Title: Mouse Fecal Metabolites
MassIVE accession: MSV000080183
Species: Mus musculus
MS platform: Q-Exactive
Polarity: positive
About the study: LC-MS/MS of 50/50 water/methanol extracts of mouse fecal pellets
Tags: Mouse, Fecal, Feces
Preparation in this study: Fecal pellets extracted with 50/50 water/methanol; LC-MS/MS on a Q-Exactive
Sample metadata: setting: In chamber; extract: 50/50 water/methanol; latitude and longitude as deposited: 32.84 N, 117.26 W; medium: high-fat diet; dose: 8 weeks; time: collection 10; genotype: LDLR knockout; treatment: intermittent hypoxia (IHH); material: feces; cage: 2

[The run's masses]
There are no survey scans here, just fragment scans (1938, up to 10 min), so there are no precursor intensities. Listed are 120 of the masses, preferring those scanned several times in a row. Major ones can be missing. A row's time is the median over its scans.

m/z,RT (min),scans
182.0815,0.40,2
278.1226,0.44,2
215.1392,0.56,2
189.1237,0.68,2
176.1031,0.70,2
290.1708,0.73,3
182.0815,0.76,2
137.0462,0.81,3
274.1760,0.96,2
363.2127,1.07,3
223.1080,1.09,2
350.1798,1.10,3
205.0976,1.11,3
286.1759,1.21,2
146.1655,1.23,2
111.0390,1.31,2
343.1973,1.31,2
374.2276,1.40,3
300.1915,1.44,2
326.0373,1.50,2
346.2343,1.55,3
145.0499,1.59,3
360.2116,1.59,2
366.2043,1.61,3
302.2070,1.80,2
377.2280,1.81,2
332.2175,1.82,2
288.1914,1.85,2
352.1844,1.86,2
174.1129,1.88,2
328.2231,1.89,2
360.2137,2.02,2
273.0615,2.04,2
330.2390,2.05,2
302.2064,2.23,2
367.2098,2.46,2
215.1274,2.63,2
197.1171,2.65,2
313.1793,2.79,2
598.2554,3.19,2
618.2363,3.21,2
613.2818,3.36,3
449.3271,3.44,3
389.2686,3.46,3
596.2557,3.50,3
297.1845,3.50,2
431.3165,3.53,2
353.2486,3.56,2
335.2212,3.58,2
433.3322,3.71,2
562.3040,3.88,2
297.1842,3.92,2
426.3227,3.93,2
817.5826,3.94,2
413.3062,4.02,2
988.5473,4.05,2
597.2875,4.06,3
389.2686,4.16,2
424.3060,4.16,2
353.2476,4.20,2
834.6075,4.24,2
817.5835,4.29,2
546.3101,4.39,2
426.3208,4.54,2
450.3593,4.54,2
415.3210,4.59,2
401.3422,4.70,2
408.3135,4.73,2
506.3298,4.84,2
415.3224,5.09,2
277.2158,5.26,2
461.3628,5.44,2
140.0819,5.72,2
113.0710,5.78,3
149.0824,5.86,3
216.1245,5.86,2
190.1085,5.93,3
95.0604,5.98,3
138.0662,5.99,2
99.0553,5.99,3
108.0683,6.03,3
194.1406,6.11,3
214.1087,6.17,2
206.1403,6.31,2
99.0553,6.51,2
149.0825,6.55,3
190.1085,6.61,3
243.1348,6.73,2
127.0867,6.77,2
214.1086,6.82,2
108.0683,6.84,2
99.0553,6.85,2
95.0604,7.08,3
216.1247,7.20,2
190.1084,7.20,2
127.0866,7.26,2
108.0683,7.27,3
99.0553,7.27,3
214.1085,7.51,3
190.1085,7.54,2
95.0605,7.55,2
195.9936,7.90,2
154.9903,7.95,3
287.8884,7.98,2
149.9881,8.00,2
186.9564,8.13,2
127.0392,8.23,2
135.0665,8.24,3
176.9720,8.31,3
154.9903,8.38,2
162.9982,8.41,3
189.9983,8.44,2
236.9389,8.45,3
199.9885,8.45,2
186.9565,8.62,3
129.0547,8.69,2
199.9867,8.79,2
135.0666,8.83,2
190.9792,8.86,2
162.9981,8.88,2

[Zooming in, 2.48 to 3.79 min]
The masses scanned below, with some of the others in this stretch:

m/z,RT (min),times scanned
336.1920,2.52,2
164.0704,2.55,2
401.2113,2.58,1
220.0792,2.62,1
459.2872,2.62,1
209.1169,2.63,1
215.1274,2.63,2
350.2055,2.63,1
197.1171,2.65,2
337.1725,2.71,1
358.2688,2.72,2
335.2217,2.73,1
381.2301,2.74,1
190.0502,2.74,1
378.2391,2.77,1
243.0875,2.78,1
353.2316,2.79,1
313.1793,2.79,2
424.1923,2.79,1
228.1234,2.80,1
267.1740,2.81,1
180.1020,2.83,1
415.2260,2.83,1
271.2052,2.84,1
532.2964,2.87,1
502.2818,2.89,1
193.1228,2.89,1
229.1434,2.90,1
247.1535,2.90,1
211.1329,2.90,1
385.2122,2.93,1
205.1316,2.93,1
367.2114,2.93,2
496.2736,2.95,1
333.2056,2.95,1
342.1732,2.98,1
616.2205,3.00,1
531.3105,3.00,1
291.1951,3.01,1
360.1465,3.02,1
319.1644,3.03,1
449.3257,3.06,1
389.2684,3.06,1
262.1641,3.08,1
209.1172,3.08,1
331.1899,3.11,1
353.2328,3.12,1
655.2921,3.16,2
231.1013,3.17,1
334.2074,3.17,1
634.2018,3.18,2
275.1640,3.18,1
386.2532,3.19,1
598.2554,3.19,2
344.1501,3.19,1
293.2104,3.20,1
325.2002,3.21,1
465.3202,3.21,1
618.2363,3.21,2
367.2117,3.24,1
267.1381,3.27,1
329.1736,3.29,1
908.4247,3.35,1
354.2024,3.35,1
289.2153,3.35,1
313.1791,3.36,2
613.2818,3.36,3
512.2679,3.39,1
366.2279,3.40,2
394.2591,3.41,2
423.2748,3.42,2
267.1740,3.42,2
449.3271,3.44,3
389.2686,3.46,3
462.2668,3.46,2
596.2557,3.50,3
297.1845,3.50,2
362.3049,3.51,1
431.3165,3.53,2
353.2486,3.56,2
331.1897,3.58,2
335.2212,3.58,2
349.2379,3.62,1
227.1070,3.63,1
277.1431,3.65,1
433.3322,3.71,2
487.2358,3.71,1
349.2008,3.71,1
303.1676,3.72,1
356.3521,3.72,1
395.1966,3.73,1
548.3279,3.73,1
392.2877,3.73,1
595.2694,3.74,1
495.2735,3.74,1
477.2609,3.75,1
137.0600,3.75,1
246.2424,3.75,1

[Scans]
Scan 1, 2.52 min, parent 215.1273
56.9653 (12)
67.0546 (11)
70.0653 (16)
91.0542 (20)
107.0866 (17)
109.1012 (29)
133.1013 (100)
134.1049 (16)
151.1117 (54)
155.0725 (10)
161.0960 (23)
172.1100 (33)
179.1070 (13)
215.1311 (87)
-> Losses from the precursor: 2 H2O to 179.1070, 3 H2O to 161.0960, CH2O2 + H2O to 151.1117. By mass alone: 109.1012 C8H13+, 107.0866 C8H11+, 70.0653 C4H8N+, 67.0546 C5H7+. Commonly read as 70.0653 (proline immonium), though other structures fit.

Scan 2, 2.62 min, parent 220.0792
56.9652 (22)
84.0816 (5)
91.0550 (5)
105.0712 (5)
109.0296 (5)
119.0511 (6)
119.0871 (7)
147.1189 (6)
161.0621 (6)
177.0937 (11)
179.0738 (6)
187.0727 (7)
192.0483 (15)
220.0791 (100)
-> Losses from the precursor: C2H4 to 192.0483. By mass alone: 105.0712 C8H9+, 91.0550 C7H7+. Commonly read as 91.0550 (benzyl or tropylium), though other structures fit.

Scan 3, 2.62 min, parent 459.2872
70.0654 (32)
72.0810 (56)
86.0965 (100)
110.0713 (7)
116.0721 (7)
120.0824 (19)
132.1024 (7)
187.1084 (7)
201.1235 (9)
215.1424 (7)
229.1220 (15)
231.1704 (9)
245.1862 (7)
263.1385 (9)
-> By mass alone: 86.0965 C5H12N+, 72.0810 C4H10N+, 70.0654 C4H8N+. Commonly read as 86.0965 (leucine or isoleucine immonium), 70.0654 (proline immonium), though other structures fit.

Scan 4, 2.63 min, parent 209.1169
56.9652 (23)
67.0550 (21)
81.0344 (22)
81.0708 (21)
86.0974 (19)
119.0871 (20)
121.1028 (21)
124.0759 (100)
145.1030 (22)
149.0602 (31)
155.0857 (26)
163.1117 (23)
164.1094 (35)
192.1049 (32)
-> Losses from the precursor: CH2O2 to 163.1117, 3 H2O to 155.0857. By mass alone: 86.0974 C5H12N+, 81.0708 C6H9+, 81.0344 C5H5O+, 67.0550 C5H7+. Commonly read as 86.0974 (leucine or isoleucine immonium), though other structures fit.

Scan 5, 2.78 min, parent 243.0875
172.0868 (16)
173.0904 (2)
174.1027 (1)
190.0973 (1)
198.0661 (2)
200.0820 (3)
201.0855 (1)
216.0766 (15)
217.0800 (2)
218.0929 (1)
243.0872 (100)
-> Putatively lumichrome (C12H10N4O2, [M+H]+): Cc1cc2nc3[nH]c(=O)[nH]c(=O)c3nc2cc1C. Compound class: Organoheterocyclic compounds > Pteridines and derivatives.
Annotated peaks: 243.0872: C12H11N4O2+ precursor | 216.0766: C11H10N3O2+ loss of HCN | 200.0820: C11H10N3O+ loss of HNCO | 198.0661: C11H8N3O+ loss of CH3NO | 172.0868: C10H10N3+ loss of C2HNO2

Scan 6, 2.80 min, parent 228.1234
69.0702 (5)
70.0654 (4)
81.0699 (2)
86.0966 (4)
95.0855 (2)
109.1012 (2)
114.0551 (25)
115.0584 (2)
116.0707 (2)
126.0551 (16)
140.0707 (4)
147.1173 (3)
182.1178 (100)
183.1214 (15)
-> Likely formula C11H17NO4 ([M+H]+, ion C11H18NO4+). Estimated probability 0.98. Class: Carboxylic acids and derivatives.
Chance of each structure for C11H17NO4 [M+H]+: 2-(2,6-dioxopiperidin-1-yl)-4-methylpentanoic acid, CC(C)CC(C(=O)O)N1C(=O)CCCC1=O 15% | 2-(2,6-dioxopiperidin-1-yl)-3-methylpentanoic acid, CCC(C)C(C(=O)O)N1C(=O)CCCC1=O 14% | 2-(2,6-dioxopiperidin-1-yl)hexanoic acid, CCCCC(C(=O)O)N1C(=O)CCCC1=O 8% | something else 63%
Annotated peaks: 182.1178: C10H16NO2+ loss of CH2O2 | 140.0707: C7H10NO2+ loss of C4H8O2 | 126.0551: C6H8NO2+ loss of C5H10O2 | 114.0551: C5H8NO2+ loss of C6H10O2 | 86.0966: C5H12N+ loss of C6H6O4 | 69.0702: C5H9+ loss of C6H9NO4

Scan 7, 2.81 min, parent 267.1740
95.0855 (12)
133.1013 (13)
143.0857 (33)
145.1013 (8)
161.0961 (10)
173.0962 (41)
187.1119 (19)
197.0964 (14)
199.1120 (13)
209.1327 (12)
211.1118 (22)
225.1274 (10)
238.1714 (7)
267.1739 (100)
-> The ion is C19H23O+. Estimated probability 0.99.
Annotated peaks: 267.1739: C19H23O+ precursor | 238.1714: C18H22+• | 225.1274: C16H17O+ loss of C3H6 | 211.1118: C15H15O+ loss of C4H8 | 209.1327: C16H17+ loss of C3H6O | 199.1120: C14H15O+ loss of C5H8 | 197.0964: C14H13O+ loss of C5H10 | 187.1119: C13H15O+ loss of C6H8 | 173.0962: C12H13O+ loss of C7H10 | 161.0961: C11H13O+ loss of C8H10 | 145.1013: C11H13+ loss of C8H10O | 143.0857: C11H11+ loss of C8H12O | 133.1013: C10H13+ loss of C9H10O | 95.0855: C7H11+ loss of C12H12O

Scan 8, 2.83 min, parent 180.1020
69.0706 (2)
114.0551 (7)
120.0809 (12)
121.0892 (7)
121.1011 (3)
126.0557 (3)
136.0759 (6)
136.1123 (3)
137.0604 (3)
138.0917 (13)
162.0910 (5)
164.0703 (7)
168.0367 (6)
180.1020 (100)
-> The ion is C10H14NO2+. Estimated probability 0.98.
Annotated peaks: 180.1020: C10H14NO2+ precursor | 164.0703: C9H10NO2+ loss of CH4 | 162.0910: C10H12NO+ loss of H2O | 138.0917: C8H12NO+ loss of C2H2O | 137.0604: C8H9O2+ loss of C2H5N | 136.1123: C9H14N+ loss of CO2 | 136.0759: C8H10NO+ loss of C2H4O | 126.0557: C6H8NO2+ loss of C4H6 | 121.1011: C9H13+ loss of CHNO2 | 121.0892: C8H11N+• | 120.0809: C8H10N+ loss of C2H4O2 | 114.0551: C5H8NO2+ loss of C5H6 | 69.0706: C5H9+ loss of C5H5NO2

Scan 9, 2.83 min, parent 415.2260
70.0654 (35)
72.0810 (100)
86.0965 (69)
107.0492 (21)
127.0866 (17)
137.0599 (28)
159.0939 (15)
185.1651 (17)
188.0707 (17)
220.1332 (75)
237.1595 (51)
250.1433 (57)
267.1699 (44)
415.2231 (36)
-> Likely formula C23H30N2O5 ([M+H]+, ion C23H31N2O5+). Estimated probability 0.93.
Chance of each structure for C23H30N2O5 [M+H]+: COc1cc(CCC(=O)NCCCCNC(=O)CCc2ccc(O)cc2)ccc1O (in silico) 21% | something else 79%
Annotated peaks: 415.2231: C23H31N2O5+ precursor | 267.1699: C14H23N2O3+ loss of C9H8O2 | 250.1433: C14H20NO3+ loss of C9H11NO2 | 237.1595: C13H21N2O2+ loss of C10H10O3 | 220.1332: C13H18NO2+ loss of C10H13NO3 | 188.0707: C11H10NO2+ | 185.1651: C10H21N2O+ | 137.0599: C8H9O2+ | 127.0866: C6H11N2O+ | 107.0492: C7H7O+ | 86.0965: C5H12N+ | 72.0810: C4H10N+ | 70.0654: C4H8N+

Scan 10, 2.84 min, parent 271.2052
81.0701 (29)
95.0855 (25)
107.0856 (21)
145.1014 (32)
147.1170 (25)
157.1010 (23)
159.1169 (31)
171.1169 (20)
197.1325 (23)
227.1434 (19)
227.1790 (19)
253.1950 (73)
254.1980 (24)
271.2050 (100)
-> Precursor ion composition C19H27O+; no structure assigned.
Annotated peaks: 271.2050: C19H27O+ precursor | 253.1950: C19H25+ loss of H2O | 227.1790: C17H23+ loss of C2H4O | 227.1434: C16H19O+ loss of C3H8 | 197.1325: C15H17+ loss of C4H10O | 171.1169: C13H15+ loss of C6H12O | 159.1169: C12H15+ loss of C7H12O | 157.1010: C12H13+ loss of C7H14O | 147.1170: C11H15+ loss of C8H12O | 145.1014: C11H13+ loss of C8H14O | 107.0856: C8H11+ loss of C11H16O | 95.0855: C7H11+ loss of C12H16O | 81.0701: C6H9+ loss of C13H18O

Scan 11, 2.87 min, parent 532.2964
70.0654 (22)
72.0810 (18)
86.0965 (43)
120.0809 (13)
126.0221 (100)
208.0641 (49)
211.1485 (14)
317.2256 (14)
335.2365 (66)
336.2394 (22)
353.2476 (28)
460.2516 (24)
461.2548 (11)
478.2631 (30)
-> Likely formula C26H45NO8S ([M+H]+, ion C26H46NO8S+). Estimated probability 0.93. Class: Steroids and steroid derivatives.
Chance of each structure for C26H45NO8S [M+H]+: CC(CCC(=O)NCCS(=O)(=O)O)C1CCC2(O)C3C(O)CC4CC(O)CC(O)C4(C)C3CCC12C 4% | CC(CCC(=O)NCCS(=O)(=O)O)C1CCC2C3C(O)C(O)C4CC(O)CCC4(C)C3CC(O)C12C (in silico) 3% | CC(CCC(=O)NCCS(=O)(=O)O)C1C(O)CC2C3C(O)C(O)C4CC(O)CCC4(C)C3CCC21C (in silico) 3% | something else 90%
Annotated peaks: 478.2631: C26H40NO5S+ loss of 3 H2O | 460.2516: C26H38NO4S+ | 353.2476: C24H33O2+ | 335.2365: C24H31O+ | 317.2256: C24H29+ | 211.1485: C16H19+ | 208.0641: C7H14NO4S+ | 126.0221: C2H8NO3S+ | 120.0809: C8H10N+ | 86.0965: C5H12N+ | 72.0810: C4H10N+ | 70.0654: C4H8N+

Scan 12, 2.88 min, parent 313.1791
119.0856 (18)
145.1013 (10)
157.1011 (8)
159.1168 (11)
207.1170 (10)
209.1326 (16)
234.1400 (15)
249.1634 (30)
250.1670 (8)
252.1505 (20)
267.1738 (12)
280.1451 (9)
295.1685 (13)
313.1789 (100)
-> The ion is C20H25O3+. Estimated probability 1.00.
Annotated peaks: 313.1789: C20H25O3+ precursor | 295.1685: C20H23O2+ loss of H2O | 280.1451: C19H20O2+• | 267.1738: C19H23O+ loss of CH2O2 | 252.1505: C18H20O+• | 249.1634: C19H21+ loss of CH2O2 + H2O | 234.1400: C18H18+• | 209.1326: C16H17+ loss of C4H8O3 | 207.1170: C16H15+ loss of C4H10O3 | 159.1168: C12H15+ loss of C8H10O3 | 157.1011: C12H13+ loss of C8H12O3 | 145.1013: C11H13+ loss of C9H12O3 | 119.0856: C9H11+ loss of C11H14O3

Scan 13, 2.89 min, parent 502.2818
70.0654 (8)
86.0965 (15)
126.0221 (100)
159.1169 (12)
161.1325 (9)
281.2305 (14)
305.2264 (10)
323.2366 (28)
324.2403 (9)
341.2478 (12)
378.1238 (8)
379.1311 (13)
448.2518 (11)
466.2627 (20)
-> Likely formula C25H43NO7S ([M+H]+, ion C25H44NO7S+). Estimated probability 0.97. Class: Steroids and steroid derivatives.
Chance of each structure for C25H43NO7S [M+H]+: CC(CC(=O)NCCS(=O)(=O)O)C1CCC2C3C(O)C(O)C4CC(O)CCC4(C)C3CCC12C (in silico) 13% | CC(CC(=O)NCCS(=O)(=O)O)C1CCC2C3C(O)CC4CC(O)CCC4(C)C3CC(O)C12C 6% | CC12CCC(O)CC1CC(O)C1C2CCC2(C)C(C(CO)CC(=O)NCCS(=O)(=O)O)CCC12 (in silico) 3% | something else 78%
Annotated peaks: 466.2627: C25H40NO5S+ loss of 2 H2O | 448.2518: C25H38NO4S+ loss of 3 H2O | 341.2478: C23H33O2+ | 323.2366: C23H31O+ | 305.2264: C23H29+ | 281.2305: C18H33S+ | 161.1325: C12H17+ | 159.1169: C12H15+ | 126.0221: C2H8NO3S+ | 86.0965: C5H12N+ | 70.0654: C4H8N+

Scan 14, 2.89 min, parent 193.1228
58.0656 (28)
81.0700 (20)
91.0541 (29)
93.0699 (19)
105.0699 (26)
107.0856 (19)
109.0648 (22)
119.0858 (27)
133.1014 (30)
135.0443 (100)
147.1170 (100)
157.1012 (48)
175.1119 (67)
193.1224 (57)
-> The ion is C12H17O2+. May be an in-source fragment. Estimated probability 1.00.
Annotated peaks: 193.1224: C12H17O2+ precursor | 175.1119: C12H15O+ loss of H2O | 157.1012: C12H13+ loss of 2 H2O | 147.1170: C11H15+ loss of CH2O2 | 135.0443: C8H7O2+ loss of C4H10 | 133.1014: C10H13+ loss of C2H4O2 | 119.0858: C9H11+ loss of C3H6O2 | 109.0648: C7H9O+ loss of C5H8O | 107.0856: C8H11+ loss of C4H6O2 | 105.0699: C8H9+ loss of C4H8O2 | 93.0699: C7H9+ loss of C5H8O2 | 91.0541: C7H7+ loss of C5H10O2 | 81.0700: C6H9+ loss of C6H8O2

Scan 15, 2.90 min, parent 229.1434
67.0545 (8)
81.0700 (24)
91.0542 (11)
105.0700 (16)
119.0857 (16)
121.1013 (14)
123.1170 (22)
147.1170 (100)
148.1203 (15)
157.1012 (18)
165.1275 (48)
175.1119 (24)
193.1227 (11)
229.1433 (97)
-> The ion is C12H21O4+. Estimated probability 1.00.
Annotated peaks: 229.1433: C12H21O4+ precursor | 193.1227: C12H17O2+ loss of 2 H2O | 175.1119: C12H15O+ loss of 3 H2O | 165.1275: C11H17O+ loss of CH2O2 + H2O | 157.1012: C12H13+ | 147.1170: C11H15+ | 123.1170: C9H15+ loss of C3H6O4 | 121.1013: C9H13+ loss of C3H8O4 | 119.0857: C9H11+ | 105.0700: C8H9+ | 91.0542: C7H7+ | 81.0700: C6H9+ loss of C6H12O4 | 67.0545: C5H7+ loss of C7H14O4

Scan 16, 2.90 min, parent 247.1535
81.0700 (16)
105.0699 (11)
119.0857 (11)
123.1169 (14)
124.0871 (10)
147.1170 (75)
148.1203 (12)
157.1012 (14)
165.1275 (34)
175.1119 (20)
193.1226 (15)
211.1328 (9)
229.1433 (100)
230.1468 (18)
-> Likely formula C12H22O5 ([M+H]+, ion C12H23O5+). Estimated probability 0.99.
Annotated peaks: 229.1433: C12H21O4+ loss of H2O | 211.1328: C12H19O3+ loss of 2 H2O | 193.1226: C12H17O2+ loss of 3 H2O | 175.1119: C12H15O+ | 165.1275: C11H17O+ | 157.1012: C12H13+ | 147.1170: C11H15+ | 123.1169: C9H15+ loss of C3H8O5 | 119.0857: C9H11+ | 105.0699: C8H9+ | 81.0700: C6H9+ loss of C6H14O5

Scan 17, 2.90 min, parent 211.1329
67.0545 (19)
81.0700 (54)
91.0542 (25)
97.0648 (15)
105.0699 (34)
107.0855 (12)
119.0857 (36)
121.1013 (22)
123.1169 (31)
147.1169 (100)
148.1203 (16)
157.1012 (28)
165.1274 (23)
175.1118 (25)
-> Appears at about the same time as scan 16, and the two masses fit one molecule, C12H22O5, as [M+H]+ there and [M+H-2H2O]+ here. That would make the ion C12H19O3+.
Annotated peaks: 175.1118: C12H15O+ loss of 2 H2O | 165.1274: C11H17O+ loss of CH2O2 | 157.1012: C12H13+ loss of 3 H2O | 147.1169: C11H15+ loss of CH2O2 + H2O | 123.1169: C9H15+ loss of C3H4O3 | 121.1013: C9H13+ loss of C3H6O3 | 119.0857: C9H11+ loss of C3H8O3 | 107.0855: C8H11+ loss of C4H8O3 | 105.0699: C8H9+ loss of C4H10O3 | 97.0648: C6H9O+ loss of C6H10O2 | 91.0542: C7H7+ loss of C5H12O3 | 81.0700: C6H9+ loss of C6H10O3 | 67.0545: C5H7+ loss of C7H12O3

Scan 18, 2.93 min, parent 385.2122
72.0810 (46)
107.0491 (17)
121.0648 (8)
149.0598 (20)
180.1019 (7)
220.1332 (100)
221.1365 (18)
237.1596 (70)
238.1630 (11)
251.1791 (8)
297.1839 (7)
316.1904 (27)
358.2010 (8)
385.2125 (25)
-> The ion is C22H29N2O4+. Estimated probability 0.98.
Annotated peaks: 385.2125: C22H29N2O4+ precursor | 358.2010: C21H28NO4+ loss of HCN | 316.1904: C19H26NO3+ loss of C3H3NO | 297.1839: C20H25O2+ loss of C2H4N2O2 | 251.1791: C19H23+ loss of C3H6N2O4 | 237.1596: C13H21N2O2+ loss of C9H8O2 | 220.1332: C13H18NO2+ loss of C9H11NO2 | 180.1019: C10H14NO2+ | 149.0598: C9H9O2+ | 121.0648: C8H9O+ | 107.0491: C7H7O+ | 72.0810: C4H10N+

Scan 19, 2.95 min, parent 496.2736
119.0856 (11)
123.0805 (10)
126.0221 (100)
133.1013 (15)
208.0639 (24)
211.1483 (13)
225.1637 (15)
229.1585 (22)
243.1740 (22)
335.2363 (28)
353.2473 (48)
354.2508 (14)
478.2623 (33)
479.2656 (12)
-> Elutes with scan 11, and the two masses fit one molecule, C26H45NO8S, as [M+H]+ there and [M+H-2H2O]+ here. That would make the ion C26H42NO6S+.
Chance of each structure for C26H41NO6S [M+H]+: CC(CCC(=O)NCCS(=O)(=O)O)C1CCC2C3CCC4CC(=O)CCC4(C)C3=CC(O)C12C (in silico) 12% | CC(CCC(=O)NCCS(=O)(=O)O)C1CCC2C3CC(O)C4=CC(=O)CCC4(C)C3CCC12C (in silico) 4% | something else 84%
Annotated peaks: 478.2623: C26H40NO5S+ loss of H2O | 353.2473: C24H33O2+ | 335.2363: C24H31O+ | 243.1740: C17H23O+ | 229.1585: C16H21O+ | 225.1637: C17H21+ | 211.1483: C16H19+ | 208.0639: C7H14NO4S+ | 133.1013: C10H13+ | 126.0221: C2H8NO3S+ | 123.0805: C8H11O+ | 119.0856: C9H11+

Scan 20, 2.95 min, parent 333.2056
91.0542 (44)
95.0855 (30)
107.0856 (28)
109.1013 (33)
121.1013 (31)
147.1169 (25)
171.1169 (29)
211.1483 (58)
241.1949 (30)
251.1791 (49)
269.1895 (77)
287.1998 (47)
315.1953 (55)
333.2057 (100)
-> The ion is C20H29O4+. Estimated probability 1.00.
Annotated peaks: 333.2057: C20H29O4+ precursor | 315.1953: C20H27O3+ loss of H2O | 287.1998: C19H27O2+ loss of CH2O2 | 269.1895: C19H25O+ loss of CH2O2 + H2O | 251.1791: C19H23+ | 241.1949: C18H25+ loss of C2H4O4 | 211.1483: C16H19+ loss of C4H10O4 | 171.1169: C13H15+ loss of C7H14O4 | 147.1169: C11H15+ loss of C9H14O4 | 121.1013: C9H13+ | 109.1013: C8H13+ | 107.0856: C8H11+ | 95.0855: C7H11+ | 91.0542: C7H7+

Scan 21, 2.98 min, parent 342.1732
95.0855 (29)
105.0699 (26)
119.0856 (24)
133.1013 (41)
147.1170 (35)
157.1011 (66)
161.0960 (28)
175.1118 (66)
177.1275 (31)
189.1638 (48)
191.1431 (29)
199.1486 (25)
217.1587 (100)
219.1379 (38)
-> The ion is C17H28NO4S+. Estimated probability 0.97.
Annotated peaks: 219.1379: C14H19O2+ loss of C3H9NO2S | 217.1587: C15H21O+ loss of C2H7NO3S | 199.1486: C15H19+ | 191.1431: C13H19O+ loss of C4H9NO3S | 189.1638: C14H21+ loss of C3H7NO4S | 177.1275: C12H17O+ loss of C5H11NO3S | 175.1118: C12H15O+ loss of C5H13NO3S | 161.0960: C11H13O+ loss of C6H15NO3S | 157.1011: C12H13+ | 147.1170: C11H15+ loss of C6H13NO4S | 133.1013: C10H13+ | 119.0856: C9H11+ | 105.0699: C8H9+ | 95.0855: C7H11+

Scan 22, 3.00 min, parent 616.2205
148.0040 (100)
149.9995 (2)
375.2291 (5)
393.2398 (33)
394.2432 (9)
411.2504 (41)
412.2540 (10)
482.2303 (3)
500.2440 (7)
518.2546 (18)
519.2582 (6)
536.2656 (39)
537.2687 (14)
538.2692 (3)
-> Likely formula C26H43NO10S2 ([M+Na]+, ion C26H43NNaO10S2+). Estimated probability 0.99. Class: Steroids and steroid derivatives.
Chance of each structure for C26H43NO10S2 [M+Na]+: CC(CCC(=O)NCCS(=O)(=O)O)C1CCC2C3C(=O)CC4CC(OS(=O)(=O)O)CCC4(C)C3CC(O)C12C (in silico) 7% | CC(CCC(=O)NCCS(=O)(=O)O)C1CCC2C3C(OS(=O)(=O)O)CC4CC(=O)CCC4(C)C3CC(O)C12C (in silico) 4% | something else 89%
Annotated peaks: 536.2656: C26H43NNaO7S+ loss of SO3 | 518.2546: C26H41NNaO6S+ loss of H2O4S | 411.2504: C24H36NaO4+

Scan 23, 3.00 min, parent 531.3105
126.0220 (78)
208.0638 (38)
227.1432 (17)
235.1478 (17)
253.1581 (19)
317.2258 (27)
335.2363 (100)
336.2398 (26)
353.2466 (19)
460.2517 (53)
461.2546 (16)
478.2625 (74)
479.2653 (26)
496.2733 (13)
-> Likely formula C26H43NO7S ([M+NH4]+, ion C26H47N2O7S+). Estimated probability 0.96. Class: Steroids and steroid derivatives.
Chance of each structure for C26H43NO7S [M+NH4]+: 7-oxo-taurodeoxycholate, CC(CCC(=O)NCCS(=O)(=O)O)C1CCC2C3C(=O)CC4CC(O)CCC4(C)C3CC(O)C12C 44% | something else 56%
Annotated peaks: 496.2733: C26H42NO6S+ loss of H2O + NH3 | 478.2625: C26H40NO5S+ loss of 2 H2O + NH3 | 460.2517: C26H38NO4S+ | 227.1432: C16H19O+ | 208.0638: C7H14NO4S+ | 126.0220: C2H8NO3S+

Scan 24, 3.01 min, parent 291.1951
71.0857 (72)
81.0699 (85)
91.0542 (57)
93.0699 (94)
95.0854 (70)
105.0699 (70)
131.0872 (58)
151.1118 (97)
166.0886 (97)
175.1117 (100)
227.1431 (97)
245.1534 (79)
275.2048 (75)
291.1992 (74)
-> The ion is C18H27O3+. Estimated probability 1.00.
Annotated peaks: 245.1534: C16H21O2+ loss of C2H6O | 227.1431: C16H19O+ | 175.1117: C12H15O+ loss of C6H12O2 | 151.1118: C10H15O+ loss of C8H12O2 | 105.0699: C8H9+ loss of C10H18O3 | 95.0854: C7H11+ loss of C11H16O3 | 93.0699: C7H9+ loss of C11H18O3 | 91.0542: C7H7+ | 81.0699: C6H9+ | 71.0857: C5H11+

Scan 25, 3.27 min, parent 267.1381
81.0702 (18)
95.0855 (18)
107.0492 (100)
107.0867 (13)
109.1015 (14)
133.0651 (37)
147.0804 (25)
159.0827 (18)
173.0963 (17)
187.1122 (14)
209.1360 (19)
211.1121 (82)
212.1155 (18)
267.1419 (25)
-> The ion is C18H19O2+. This ion alone may not settle the call. Estimated probability 0.98.
Annotated peaks: 211.1121: C15H15O+ loss of C3H4O | 187.1122: C13H15O+ loss of C5H4O | 173.0963: C12H13O+ loss of C6H6O | 147.0804: C10H11O+ loss of C8H8O | 133.0651: C9H9O+ loss of C9H10O | 109.1015: C8H13+ loss of C10H6O2 | 107.0867: C8H11+ loss of C10H8O2 | 107.0492: C7H7O+ loss of C11H12O | 95.0855: C7H11+ loss of C11H8O2 | 81.0702: C6H9+ loss of C12H10O2

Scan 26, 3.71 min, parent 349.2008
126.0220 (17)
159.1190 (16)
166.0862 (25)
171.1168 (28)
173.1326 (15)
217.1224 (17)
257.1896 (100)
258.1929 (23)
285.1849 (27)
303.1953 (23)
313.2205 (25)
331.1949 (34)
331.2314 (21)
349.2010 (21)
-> Likely formula C20H28O5 ([M+H]+, ion C20H29O5+). Estimated probability 0.80.
Annotated peaks: 349.2010: C20H29O5+ precursor | 303.1953: C19H27O3+ loss of CH2O2 | 285.1849: C19H25O2+ loss of CH2O2 + H2O | 257.1896: C18H25O+ loss of C2H4O4 | 217.1224: C14H17O2+ loss of C6H12O3 | 173.1326: C13H17+ loss of C7H12O5 | 171.1168: C13H15+ loss of C7H14O5

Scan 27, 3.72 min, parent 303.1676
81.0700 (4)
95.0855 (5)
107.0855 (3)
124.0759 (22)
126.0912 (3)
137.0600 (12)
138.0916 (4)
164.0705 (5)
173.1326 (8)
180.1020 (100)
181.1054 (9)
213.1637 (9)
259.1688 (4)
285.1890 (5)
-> Likely formula C17H22N2O3 ([M+H]+, ion C17H23N2O3+). Estimated probability 0.71.
Annotated peaks: 213.1637: C16H21+ loss of CH2N2O3 | 180.1020: C10H14NO2+ loss of C7H9NO | 173.1326: C13H17+ loss of C4H6N2O3 | 164.0705: C9H10NO2+ loss of C8H13NO | 138.0916: C8H12NO+ loss of C9H11NO2 | 137.0600: C8H9O2+ loss of C9H14N2O | 124.0759: C7H10NO+ loss of C10H13NO2 | 95.0855: C7H11+ | 81.0700: C6H9+

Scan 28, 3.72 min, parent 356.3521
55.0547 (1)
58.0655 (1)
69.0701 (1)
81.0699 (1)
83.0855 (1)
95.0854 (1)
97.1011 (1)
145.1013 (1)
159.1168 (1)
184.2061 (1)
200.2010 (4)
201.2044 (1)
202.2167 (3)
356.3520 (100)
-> Best ion formula, uncertain: C22H46NO2+. Estimated probability 0.71.
Annotated peaks: 356.3520: C22H46NO2+ precursor | 202.2167: C12H28NO+ loss of C10H18O | 200.2010: C12H26NO+ loss of C10H20O | 184.2061: C12H26N+ loss of C10H20O2 | 97.1011: C7H13+ | 95.0854: C7H11+ | 83.0855: C6H11+ | 81.0699: C6H9+ | 69.0701: C5H9+ | 58.0655: C3H8N+ | 55.0547: C4H7+

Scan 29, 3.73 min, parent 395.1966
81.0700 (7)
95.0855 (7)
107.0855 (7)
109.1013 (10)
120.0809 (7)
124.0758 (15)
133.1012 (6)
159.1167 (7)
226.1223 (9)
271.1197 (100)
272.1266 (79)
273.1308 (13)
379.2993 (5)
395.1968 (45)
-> Best ion formula, uncertain: C23H27N2O4+. Estimated probability 0.81.
Annotated peaks: 395.1968: C23H27N2O4+ precursor | 272.1266: C16H18NO3+ loss of C7H9NO | 271.1197: C16H17NO3+• | 226.1223: C15H16NO+ loss of C8H11NO3 | 159.1167: C12H15+ | 133.1012: C10H13+ | 124.0758: C7H10NO+ | 120.0809: C8H10N+ | 109.1013: C8H13+ | 107.0855: C8H11+ | 95.0855: C7H11+ | 81.0700: C6H9+

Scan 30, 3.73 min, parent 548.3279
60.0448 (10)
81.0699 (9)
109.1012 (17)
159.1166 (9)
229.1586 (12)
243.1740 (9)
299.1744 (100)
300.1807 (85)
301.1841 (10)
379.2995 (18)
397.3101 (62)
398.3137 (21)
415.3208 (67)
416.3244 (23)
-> The ion is C27H50NO8S+. Estimated probability 0.96. Class: Steroids and steroid derivatives. A better scan would help confirm this.
Annotated peaks: 300.1807: C15H26NO5+ | 299.1744: C15H25NO5+• | 243.1740: C17H23O+ | 229.1586: C16H21O+ | 159.1166: C12H15+ | 109.1012: C8H13+ | 81.0699: C6H9+

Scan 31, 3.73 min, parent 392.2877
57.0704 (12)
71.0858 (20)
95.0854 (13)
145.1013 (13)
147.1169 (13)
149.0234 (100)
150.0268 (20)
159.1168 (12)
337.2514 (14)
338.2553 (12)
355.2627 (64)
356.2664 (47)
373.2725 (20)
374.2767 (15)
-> The ion is C24H39O4+. Estimated probability 0.97. Class: Steroids and steroid derivatives. What was isolated is the M+1 isotope of that ion.

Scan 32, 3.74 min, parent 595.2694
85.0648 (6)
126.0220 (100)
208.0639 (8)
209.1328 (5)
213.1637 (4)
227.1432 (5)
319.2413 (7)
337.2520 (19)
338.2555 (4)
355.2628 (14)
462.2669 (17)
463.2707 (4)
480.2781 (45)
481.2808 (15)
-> Best ion formula, uncertain: C26H47N2O9S2+. This ion alone may not settle the call. Estimated probability 0.90.
Annotated peaks: 480.2781: C23H46NO5S2+ loss of C3HNO4 | 462.2669: C22H40NO9+ loss of C4H7NS2 | 355.2628: C24H35O2+ | 227.1432: C16H19O+ | 208.0639: C7H14NO4S+ | 126.0220: C2H8NO3S+ | 85.0648: C5H9O+

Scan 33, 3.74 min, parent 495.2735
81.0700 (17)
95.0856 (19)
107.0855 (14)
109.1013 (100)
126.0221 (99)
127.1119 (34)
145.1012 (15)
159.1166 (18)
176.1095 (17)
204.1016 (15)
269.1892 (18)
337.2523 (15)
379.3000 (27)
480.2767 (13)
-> Best ion formula, uncertain: C22H43N2O8S+. This spectrum alone may not be enough to confirm it. Estimated probability 0.54.
Chance of each structure for C22H42N2O8S [M+H]+: C[N+](C)(C)CC(CC(=O)[O-])OC(=O)CCCCCCCCCCCC(=O)NCCS(=O)(=O)O (in silico) 10% | something else 90%
Annotated peaks: 379.3000: C19H43N2O3S+ loss of C3O5 | 337.2523: C16H37N2O3S+ loss of C6H6O5 | 269.1892: C19H25O+ | 204.1016: C12H14NO2+ | 176.1095: C8H18NOS+ | 159.1166: C12H15+ | 145.1012: C11H13+ | 127.1119: C8H15O+ | 126.0221: C2H8NO3S+ | 109.1013: C8H13+ | 107.0855: C8H11+ | 95.0856: C7H11+ | 81.0700: C6H9+

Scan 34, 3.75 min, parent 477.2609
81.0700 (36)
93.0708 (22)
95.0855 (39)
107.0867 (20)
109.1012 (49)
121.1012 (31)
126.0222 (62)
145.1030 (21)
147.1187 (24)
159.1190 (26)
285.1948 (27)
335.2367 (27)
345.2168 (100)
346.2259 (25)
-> Losses from the precursor: C5H8O4 to 345.2168. By mass alone: 121.1012 C9H13+, 109.1012 C8H13+, 107.0867 C8H11+, 95.0855 C7H11+, 93.0708 C7H9+, 81.0700 C6H9+.

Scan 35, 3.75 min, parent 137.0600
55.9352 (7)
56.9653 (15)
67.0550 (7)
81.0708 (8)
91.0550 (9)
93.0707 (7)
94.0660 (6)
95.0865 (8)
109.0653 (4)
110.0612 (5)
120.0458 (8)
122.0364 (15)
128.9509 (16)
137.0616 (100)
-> Losses from the precursor: CO to 109.0653, CO2 to 93.0707, CH2O2 to 91.0550. By mass alone: 93.0707 C7H9+, 91.0550 C7H7+, 81.0708 C6H9+, 67.0550 C5H7+. Commonly read as 91.0550 (benzyl or tropylium), though other structures fit.

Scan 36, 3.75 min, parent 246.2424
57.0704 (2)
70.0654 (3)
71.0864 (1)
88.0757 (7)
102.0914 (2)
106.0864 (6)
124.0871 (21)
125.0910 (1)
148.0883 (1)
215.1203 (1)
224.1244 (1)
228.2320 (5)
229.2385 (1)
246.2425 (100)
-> The ion is C14H32NO2+. Estimated probability 1.00. Class: Fatty Acyls.
Annotated peaks: 246.2425: C14H32NO2+ precursor | 228.2320: C14H30NO+ loss of H2O | 71.0864: C5H11+ loss of C9H21NO2 | 57.0704: C4H9+ loss of C10H23NO2

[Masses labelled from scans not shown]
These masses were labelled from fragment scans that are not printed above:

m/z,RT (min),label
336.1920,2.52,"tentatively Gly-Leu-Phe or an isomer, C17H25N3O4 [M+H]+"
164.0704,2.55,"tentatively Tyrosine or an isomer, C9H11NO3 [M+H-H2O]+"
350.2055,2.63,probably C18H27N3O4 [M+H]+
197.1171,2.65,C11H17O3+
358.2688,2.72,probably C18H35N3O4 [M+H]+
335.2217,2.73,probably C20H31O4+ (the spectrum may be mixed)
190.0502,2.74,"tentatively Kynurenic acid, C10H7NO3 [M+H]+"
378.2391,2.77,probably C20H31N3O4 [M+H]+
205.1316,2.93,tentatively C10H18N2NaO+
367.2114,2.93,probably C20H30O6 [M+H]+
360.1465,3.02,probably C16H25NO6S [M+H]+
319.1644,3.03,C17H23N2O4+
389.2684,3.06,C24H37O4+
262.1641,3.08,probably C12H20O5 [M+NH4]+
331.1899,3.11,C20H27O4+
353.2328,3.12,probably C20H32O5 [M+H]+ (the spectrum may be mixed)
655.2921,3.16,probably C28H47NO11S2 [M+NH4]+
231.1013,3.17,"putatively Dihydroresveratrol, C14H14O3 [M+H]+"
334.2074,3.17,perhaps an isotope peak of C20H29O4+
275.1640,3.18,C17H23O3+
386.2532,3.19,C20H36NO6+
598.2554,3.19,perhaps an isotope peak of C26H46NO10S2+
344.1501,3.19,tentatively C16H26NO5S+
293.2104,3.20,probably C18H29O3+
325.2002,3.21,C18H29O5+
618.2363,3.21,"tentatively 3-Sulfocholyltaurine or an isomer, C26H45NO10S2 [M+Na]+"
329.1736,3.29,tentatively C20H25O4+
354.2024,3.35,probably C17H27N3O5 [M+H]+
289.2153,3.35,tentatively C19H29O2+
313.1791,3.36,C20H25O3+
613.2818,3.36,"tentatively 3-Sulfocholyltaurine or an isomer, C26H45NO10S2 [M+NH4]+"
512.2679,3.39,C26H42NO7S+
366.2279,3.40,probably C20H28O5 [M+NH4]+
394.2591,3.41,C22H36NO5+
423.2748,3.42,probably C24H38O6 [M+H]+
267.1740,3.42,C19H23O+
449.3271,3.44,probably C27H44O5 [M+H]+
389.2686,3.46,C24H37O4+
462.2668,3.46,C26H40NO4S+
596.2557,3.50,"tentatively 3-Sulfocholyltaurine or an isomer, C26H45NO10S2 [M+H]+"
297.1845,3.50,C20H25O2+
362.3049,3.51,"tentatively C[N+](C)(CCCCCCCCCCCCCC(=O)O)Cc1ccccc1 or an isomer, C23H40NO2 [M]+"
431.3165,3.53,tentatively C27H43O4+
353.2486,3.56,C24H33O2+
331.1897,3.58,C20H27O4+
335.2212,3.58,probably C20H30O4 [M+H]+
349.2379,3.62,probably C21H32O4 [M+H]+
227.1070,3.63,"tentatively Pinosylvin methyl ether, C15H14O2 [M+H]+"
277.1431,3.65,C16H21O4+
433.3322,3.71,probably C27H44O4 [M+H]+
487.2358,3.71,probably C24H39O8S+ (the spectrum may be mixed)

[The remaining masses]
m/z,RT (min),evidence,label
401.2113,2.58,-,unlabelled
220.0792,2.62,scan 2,unlabelled
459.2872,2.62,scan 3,unlabelled
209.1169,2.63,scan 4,unlabelled
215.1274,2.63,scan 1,unlabelled
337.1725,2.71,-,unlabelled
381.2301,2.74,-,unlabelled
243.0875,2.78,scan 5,"putatively lumichrome, C12H10N4O2 [M+H]+"
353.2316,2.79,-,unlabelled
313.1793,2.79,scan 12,C20H25O3+
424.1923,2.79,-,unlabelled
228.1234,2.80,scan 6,probably C11H17NO4 [M+H]+
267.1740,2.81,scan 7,C19H23O+
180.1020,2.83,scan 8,C10H14NO2+
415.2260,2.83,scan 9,probably C23H30N2O5 [M+H]+
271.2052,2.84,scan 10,C19H27O+
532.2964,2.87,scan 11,probably C26H45NO8S [M+H]+
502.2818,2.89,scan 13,probably C25H43NO7S [M+H]+
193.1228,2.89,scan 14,C12H17O2+
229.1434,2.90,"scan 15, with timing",probably [M+H-H2O]+ of the molecule that gives 247.1535 (C12H22O5)
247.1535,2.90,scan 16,probably C12H22O5 [M+H]+
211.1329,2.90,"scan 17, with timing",probably [M+H-2H2O]+ of the molecule that gives 247.1535 (C12H22O5)
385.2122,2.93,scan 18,C22H29N2O4+
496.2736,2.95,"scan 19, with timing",probably [M+H-H2O]+ of the molecule that gives 531.3105 (C26H43NO7S)
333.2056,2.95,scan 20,C20H29O4+
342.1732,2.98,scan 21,C17H28NO4S+
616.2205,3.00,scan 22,probably C26H43NO10S2 [M+Na]+
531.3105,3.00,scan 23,probably C26H43NO7S [M+NH4]+
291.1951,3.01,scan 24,C18H27O3+
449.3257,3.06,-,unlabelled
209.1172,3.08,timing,probably [M+H-2H2O]+ of the molecule that gives 262.1641 (C12H20O5)
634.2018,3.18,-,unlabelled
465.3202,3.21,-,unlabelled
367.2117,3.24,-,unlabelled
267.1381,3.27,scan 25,probably C18H19O2+
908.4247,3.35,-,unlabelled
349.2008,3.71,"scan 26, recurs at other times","probably C20H28O5 [M+H]+ (perhaps background, or a peak's tail)"
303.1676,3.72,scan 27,probably C17H22N2O3 [M+H]+
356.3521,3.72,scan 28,tentatively C22H46NO2+
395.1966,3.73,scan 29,tentatively C23H27N2O4+
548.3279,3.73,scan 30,probably C27H50NO8S+
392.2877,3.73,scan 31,perhaps an isotope peak of C24H39O4+
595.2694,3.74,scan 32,tentatively C26H47N2O9S2+
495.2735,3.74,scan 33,tentatively C22H43N2O8S+
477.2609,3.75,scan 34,unlabelled
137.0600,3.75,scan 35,unlabelled
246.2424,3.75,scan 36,C14H32NO2+

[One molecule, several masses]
- At 2.90 min, 3 masses probably come from one molecule, C12H22O5: 247.1535 [M+H]+, 229.1434 [M+H-H2O]+ and 211.1329 [M+H-2H2O]+.
- At 3.00 min, 2 masses probably come from one molecule, C26H43NO7S: 531.3105 [M+NH4]+ and 496.2736 [M+H-H2O]+.
- At 3.08 min, 2 masses probably come from one molecule, C12H20O5: 262.1641 [M+NH4]+ and 209.1172 [M+H-2H2O]+.